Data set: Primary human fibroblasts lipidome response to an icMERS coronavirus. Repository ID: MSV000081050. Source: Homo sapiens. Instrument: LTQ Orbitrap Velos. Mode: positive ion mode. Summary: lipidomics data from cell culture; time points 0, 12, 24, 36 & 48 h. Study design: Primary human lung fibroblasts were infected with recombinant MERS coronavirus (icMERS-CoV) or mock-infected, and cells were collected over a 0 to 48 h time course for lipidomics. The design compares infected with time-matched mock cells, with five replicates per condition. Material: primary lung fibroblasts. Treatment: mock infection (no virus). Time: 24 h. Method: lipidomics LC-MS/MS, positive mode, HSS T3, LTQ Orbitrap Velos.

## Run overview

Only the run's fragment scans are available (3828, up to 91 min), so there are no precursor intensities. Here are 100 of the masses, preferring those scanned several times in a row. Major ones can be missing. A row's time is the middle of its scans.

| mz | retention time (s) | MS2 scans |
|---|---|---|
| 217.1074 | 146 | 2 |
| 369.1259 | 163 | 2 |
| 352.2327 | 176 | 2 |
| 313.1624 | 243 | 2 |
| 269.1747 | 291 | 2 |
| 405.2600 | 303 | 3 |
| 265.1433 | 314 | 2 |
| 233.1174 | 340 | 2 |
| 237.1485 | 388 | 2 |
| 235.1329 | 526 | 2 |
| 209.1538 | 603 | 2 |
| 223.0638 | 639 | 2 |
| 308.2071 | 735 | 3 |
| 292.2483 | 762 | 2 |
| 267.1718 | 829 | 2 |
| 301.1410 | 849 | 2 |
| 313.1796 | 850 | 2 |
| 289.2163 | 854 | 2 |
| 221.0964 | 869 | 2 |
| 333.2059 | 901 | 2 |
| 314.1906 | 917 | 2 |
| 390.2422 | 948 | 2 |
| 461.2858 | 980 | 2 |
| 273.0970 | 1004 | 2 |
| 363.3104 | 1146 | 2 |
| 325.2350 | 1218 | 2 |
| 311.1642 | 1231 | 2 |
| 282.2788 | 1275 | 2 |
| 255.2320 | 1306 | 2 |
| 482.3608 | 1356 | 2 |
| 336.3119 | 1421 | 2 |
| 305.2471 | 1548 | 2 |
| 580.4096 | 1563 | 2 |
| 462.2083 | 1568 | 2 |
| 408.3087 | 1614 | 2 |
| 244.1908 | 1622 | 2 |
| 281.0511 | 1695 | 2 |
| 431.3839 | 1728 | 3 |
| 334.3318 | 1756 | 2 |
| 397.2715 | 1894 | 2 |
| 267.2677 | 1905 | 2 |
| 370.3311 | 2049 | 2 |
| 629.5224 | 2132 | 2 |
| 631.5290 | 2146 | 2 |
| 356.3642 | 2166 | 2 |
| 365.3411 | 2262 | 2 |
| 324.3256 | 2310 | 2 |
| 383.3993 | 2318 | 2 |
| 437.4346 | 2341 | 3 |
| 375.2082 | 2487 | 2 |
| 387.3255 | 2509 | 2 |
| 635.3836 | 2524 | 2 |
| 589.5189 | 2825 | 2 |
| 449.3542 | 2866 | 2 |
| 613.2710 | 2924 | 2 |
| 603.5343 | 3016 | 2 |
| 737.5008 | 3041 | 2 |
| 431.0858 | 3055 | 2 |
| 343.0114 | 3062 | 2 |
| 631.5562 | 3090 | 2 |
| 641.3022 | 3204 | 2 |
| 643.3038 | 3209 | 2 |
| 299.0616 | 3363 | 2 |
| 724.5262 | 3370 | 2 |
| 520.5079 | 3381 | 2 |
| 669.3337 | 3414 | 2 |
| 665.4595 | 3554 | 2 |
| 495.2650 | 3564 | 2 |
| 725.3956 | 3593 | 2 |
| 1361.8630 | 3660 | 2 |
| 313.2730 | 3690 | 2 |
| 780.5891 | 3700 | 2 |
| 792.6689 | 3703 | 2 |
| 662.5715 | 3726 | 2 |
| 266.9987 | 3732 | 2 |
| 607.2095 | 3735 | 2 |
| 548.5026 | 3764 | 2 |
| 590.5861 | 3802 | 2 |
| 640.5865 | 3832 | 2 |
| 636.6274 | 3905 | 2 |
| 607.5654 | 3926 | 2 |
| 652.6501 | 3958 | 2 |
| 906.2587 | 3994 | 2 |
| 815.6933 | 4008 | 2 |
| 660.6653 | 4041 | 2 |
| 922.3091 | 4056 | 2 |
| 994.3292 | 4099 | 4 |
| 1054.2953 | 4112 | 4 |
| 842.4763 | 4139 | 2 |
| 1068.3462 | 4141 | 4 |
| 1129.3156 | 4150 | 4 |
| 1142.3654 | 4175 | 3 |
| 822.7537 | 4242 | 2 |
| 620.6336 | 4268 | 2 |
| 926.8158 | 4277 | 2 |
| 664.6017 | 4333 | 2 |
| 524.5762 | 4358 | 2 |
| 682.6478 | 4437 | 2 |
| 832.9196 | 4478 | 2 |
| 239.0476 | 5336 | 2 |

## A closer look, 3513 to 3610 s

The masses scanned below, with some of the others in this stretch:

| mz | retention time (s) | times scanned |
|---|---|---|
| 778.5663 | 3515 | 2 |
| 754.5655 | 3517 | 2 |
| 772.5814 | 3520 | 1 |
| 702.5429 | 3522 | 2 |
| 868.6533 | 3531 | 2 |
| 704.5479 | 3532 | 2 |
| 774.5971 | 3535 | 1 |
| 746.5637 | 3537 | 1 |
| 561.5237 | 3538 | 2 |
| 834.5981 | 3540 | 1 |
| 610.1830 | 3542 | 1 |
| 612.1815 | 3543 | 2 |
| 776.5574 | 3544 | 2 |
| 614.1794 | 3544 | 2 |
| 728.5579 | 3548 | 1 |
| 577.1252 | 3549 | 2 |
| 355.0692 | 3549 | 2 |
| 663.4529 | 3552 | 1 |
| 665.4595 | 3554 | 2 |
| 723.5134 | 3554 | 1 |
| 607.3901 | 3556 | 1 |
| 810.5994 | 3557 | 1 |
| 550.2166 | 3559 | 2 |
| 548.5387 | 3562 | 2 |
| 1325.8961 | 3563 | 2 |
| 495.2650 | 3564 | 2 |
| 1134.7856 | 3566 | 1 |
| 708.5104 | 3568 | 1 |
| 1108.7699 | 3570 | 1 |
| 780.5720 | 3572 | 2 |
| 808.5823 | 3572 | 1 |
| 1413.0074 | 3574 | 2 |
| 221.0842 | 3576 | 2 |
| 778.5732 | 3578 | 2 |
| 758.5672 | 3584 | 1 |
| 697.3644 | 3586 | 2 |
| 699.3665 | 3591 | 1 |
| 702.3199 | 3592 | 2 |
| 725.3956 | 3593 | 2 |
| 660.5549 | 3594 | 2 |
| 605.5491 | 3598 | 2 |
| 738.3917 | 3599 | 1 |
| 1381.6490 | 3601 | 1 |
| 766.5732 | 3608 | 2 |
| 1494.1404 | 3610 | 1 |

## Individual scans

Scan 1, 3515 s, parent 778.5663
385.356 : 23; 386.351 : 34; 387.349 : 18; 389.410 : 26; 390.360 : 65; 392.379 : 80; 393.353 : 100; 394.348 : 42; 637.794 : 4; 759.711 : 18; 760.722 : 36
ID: Tentative composition C45H79NO7P+. What was isolated is the M+2 isotope of that ion. Confidence 0.70.

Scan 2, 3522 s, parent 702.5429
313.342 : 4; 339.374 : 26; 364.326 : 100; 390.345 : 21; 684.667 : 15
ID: The ion is C39H77NO7P+. Confidence 0.97. Likely class: Glycerophospholipids. A better scan would help confirm this.

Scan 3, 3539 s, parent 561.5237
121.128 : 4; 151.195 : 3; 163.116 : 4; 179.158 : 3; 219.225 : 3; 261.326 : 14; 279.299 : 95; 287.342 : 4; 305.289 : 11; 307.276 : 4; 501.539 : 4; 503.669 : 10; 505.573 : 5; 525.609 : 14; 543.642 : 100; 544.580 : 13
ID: Tentative composition C37H69O3+. A better scan would help confirm this. Some main peaks are unassigned, so the spectrum may be mixed.

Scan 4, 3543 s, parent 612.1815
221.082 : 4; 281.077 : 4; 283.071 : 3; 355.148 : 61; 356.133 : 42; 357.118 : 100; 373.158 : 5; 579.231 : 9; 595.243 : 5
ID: Candidate ion formulas, none certain: C29H30N3O12+, score 0.10. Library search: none.

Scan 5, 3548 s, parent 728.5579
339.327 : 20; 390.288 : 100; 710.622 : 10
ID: A weak lead: PE 36:1, C41H80NO8P, [M+H-H2O]+. A better scan would help confirm this. Confidence 0.66.

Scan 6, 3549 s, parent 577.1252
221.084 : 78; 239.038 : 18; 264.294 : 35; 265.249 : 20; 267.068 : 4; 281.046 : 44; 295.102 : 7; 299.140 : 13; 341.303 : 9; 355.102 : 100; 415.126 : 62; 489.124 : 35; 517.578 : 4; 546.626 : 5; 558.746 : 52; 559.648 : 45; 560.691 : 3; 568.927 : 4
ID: Reads as siloxane background ion. A better scan would help confirm this. Confidence 0.93.

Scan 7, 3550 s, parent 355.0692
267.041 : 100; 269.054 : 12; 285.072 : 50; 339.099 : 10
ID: Reads as siloxane background ion. A better scan would help confirm this. Confidence 0.93.

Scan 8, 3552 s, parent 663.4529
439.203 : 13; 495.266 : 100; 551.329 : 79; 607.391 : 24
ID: [M+H]+ of C42H63O4P, probably Tris(2,4-di-tert-butylphenyl)phosphate, CC(C)(C)c1ccc(OP(=O)(Oc2ccc(C(C)(C)C)cc2C(C)(C)C)Oc2ccc(C(C)(C)C)cc2C(C)(C)C)c(C(C)(C)C)c1. Confidence 0.80. Likely class: Organic phosphoric acids and derivatives.
Peak formulas, by exact mass: m/z 439.203 C26H32O4P+ | m/z 495.266 C30H40O4P+ | m/z 551.329 C34H48O4P+ | m/z 607.391 C38H56O4P+ loss of C4H8
Ranked candidates for C42H63O4P [M+H]+: Tris(2,4-di-tert-butylphenyl)phosphate, CC(C)(C)c1ccc(OP(=O)(Oc2ccc(C(C)(C)C)cc2C(C)(C)C)Oc2ccc(C(C)(C)C)cc2C(C)(C)C)c(C(C)(C)C)c1, p=0.80 | tris(3,5-ditert-butylphenyl) phosphate, CC(C)(C)c1cc(OP(=O)(Oc2cc(C(C)(C)C)cc(C(C)(C)C)c2)Oc2cc(C(C)(C)C)cc(C(C)(C)C)c2)cc(C(C)(C)C)c1, p=0.04 | something else, p=0.16

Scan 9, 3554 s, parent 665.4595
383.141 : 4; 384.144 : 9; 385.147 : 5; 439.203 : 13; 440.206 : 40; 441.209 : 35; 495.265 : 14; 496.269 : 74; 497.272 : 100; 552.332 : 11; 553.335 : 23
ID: The ion is C42H64O4P+. What was isolated is the M+2 isotope of that ion.

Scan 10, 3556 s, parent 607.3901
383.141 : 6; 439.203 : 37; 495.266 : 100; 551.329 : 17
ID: Likely formula C38H55O4P ([M+H]+, ion C38H56O4P+). Confidence 0.88. Likely class: Organic phosphoric acids and derivatives.
Peak formulas, by exact mass: m/z 383.141 C22H24O4P+ | m/z 439.203 C26H32O4P+ | m/z 495.266 C30H40O4P+ | m/z 551.329 C34H48O4P+ loss of C4H8
Ranked candidates for C38H55O4P [M+H]+: CC(C)(C)c1ccc(OP(=O)(Oc2ccc(C(C)(C)C)cc2C(C)(C)C)Oc2ccc(C(C)(C)C)cc2C(C)(C)C)cc1 (in silico), p=0.16 | (2-tert-butylphenyl) bis(2,4-ditert-butylphenyl) phosphate, CC(C)(C)c1ccc(OP(=O)(Oc2ccccc2C(C)(C)C)Oc2ccc(C(C)(C)C)cc2C(C)(C)C)c(C(C)(C)C)c1, p=0.04 | something else, p=0.80

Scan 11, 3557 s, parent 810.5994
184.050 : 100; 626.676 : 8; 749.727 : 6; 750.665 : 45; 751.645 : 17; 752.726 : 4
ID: The ion is C46H85NO8P+. Confidence 0.91. Likely class: Glycerophospholipids. A better scan would help confirm this.

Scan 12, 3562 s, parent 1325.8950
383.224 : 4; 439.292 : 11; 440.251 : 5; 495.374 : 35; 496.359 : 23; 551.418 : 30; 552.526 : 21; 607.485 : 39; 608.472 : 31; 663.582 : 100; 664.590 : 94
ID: The ion is C84H127O8P2+. This ion alone may not settle the call. Some main peaks are unassigned, so the spectrum may be mixed.

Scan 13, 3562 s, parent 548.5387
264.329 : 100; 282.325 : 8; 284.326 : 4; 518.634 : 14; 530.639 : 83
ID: The ion is C36H70NO2+. A better scan would help confirm this. Some main peaks are unassigned, so the spectrum may be mixed.

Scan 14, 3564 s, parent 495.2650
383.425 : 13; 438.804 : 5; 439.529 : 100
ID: The ion is C30H40O4P+. A better scan would help confirm this. Some main peaks are unassigned, so the spectrum may be mixed.

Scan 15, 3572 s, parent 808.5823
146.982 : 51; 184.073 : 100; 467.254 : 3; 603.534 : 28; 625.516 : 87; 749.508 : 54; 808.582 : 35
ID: Mass differences fit C3H9N to 749.508. No formula scored well. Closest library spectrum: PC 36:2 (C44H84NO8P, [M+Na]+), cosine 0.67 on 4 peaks; too weak to name it.

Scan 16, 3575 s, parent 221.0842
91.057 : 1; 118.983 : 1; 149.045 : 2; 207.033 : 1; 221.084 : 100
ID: Reads as siloxane background ion. Confidence 0.95.

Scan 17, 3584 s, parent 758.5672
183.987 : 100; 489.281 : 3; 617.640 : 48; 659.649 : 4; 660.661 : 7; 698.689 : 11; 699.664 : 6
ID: Tentative composition C42H81NO8P+.

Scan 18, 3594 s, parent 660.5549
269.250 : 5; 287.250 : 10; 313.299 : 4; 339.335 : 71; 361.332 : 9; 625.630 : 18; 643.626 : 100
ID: The ion is C41H74NO5+. A better scan would help confirm this. Some main peaks are unassigned, so the spectrum may be mixed.

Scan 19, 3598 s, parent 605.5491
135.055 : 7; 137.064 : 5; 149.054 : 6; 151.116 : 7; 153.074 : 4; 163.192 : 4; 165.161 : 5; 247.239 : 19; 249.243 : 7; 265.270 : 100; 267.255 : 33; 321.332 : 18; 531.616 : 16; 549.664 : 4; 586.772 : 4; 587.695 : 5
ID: Tentative composition C39H73O4+.

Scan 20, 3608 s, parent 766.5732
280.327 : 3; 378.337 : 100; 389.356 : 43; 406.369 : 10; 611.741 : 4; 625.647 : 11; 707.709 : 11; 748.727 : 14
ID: The ion is C44H81NO7P+. Confidence 0.97. Likely class: Glycerophospholipids. A better scan would help confirm this.
Peak formulas, by exact mass: m/z 378.337 C24H44NO2+ | m/z 406.369 C26H48NO2+

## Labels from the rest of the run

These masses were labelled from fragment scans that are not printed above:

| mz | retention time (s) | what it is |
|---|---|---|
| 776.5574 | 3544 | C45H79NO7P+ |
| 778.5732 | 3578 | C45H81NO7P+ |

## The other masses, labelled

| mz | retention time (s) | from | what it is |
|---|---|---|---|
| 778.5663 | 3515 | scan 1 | perhaps an isotope peak of C45H79NO7P+ |
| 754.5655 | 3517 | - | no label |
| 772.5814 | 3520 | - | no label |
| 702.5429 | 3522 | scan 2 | probably C39H77NO7P+ |
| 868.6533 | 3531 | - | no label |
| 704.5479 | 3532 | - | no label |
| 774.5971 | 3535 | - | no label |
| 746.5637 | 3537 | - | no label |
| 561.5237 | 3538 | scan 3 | tentatively C37H69O3+ (the spectrum may be mixed) |
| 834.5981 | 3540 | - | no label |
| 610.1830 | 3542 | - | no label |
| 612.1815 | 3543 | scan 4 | no label |
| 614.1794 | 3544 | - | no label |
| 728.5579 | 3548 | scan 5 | tentatively PE 36:1, C41H80NO8P [M+H-H2O]+ |
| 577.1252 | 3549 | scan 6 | probably a siloxane background ion |
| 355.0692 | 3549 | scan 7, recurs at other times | probably a siloxane background ion (perhaps background, or a peak's tail) |
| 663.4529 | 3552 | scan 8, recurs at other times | likely Tris(2,4-di-tert-butylphenyl)phosphate, C42H63O4P [M+H]+, usually a lab contaminant (perhaps background, or a peak's tail) |
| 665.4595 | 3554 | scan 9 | perhaps an isotope peak of C42H64O4P+ |
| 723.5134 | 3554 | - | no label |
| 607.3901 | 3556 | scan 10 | probably C38H55O4P [M+H]+ |
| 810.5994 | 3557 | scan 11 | probably C46H85NO8P+ |
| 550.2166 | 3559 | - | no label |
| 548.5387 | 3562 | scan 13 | probably C36H70NO2+ (the spectrum may be mixed) |
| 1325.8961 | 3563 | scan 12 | probably C84H127O8P2+ (the spectrum may be mixed) |
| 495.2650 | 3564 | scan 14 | probably C30H40O4P+ (the spectrum may be mixed) |
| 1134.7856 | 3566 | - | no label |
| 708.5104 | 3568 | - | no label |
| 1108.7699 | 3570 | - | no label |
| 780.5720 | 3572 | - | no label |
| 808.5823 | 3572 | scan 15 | no label |
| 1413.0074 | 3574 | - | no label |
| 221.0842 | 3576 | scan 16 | probably a siloxane background ion |
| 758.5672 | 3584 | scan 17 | tentatively C42H81NO8P+ |
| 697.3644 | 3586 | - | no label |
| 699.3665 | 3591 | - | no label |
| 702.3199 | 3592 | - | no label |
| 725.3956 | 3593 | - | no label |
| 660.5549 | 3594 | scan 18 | probably C41H74NO5+ (the spectrum may be mixed) |
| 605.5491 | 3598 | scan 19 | tentatively C39H73O4+ |
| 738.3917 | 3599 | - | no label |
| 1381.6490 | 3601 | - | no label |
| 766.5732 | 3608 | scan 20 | probably C44H81NO7P+ |
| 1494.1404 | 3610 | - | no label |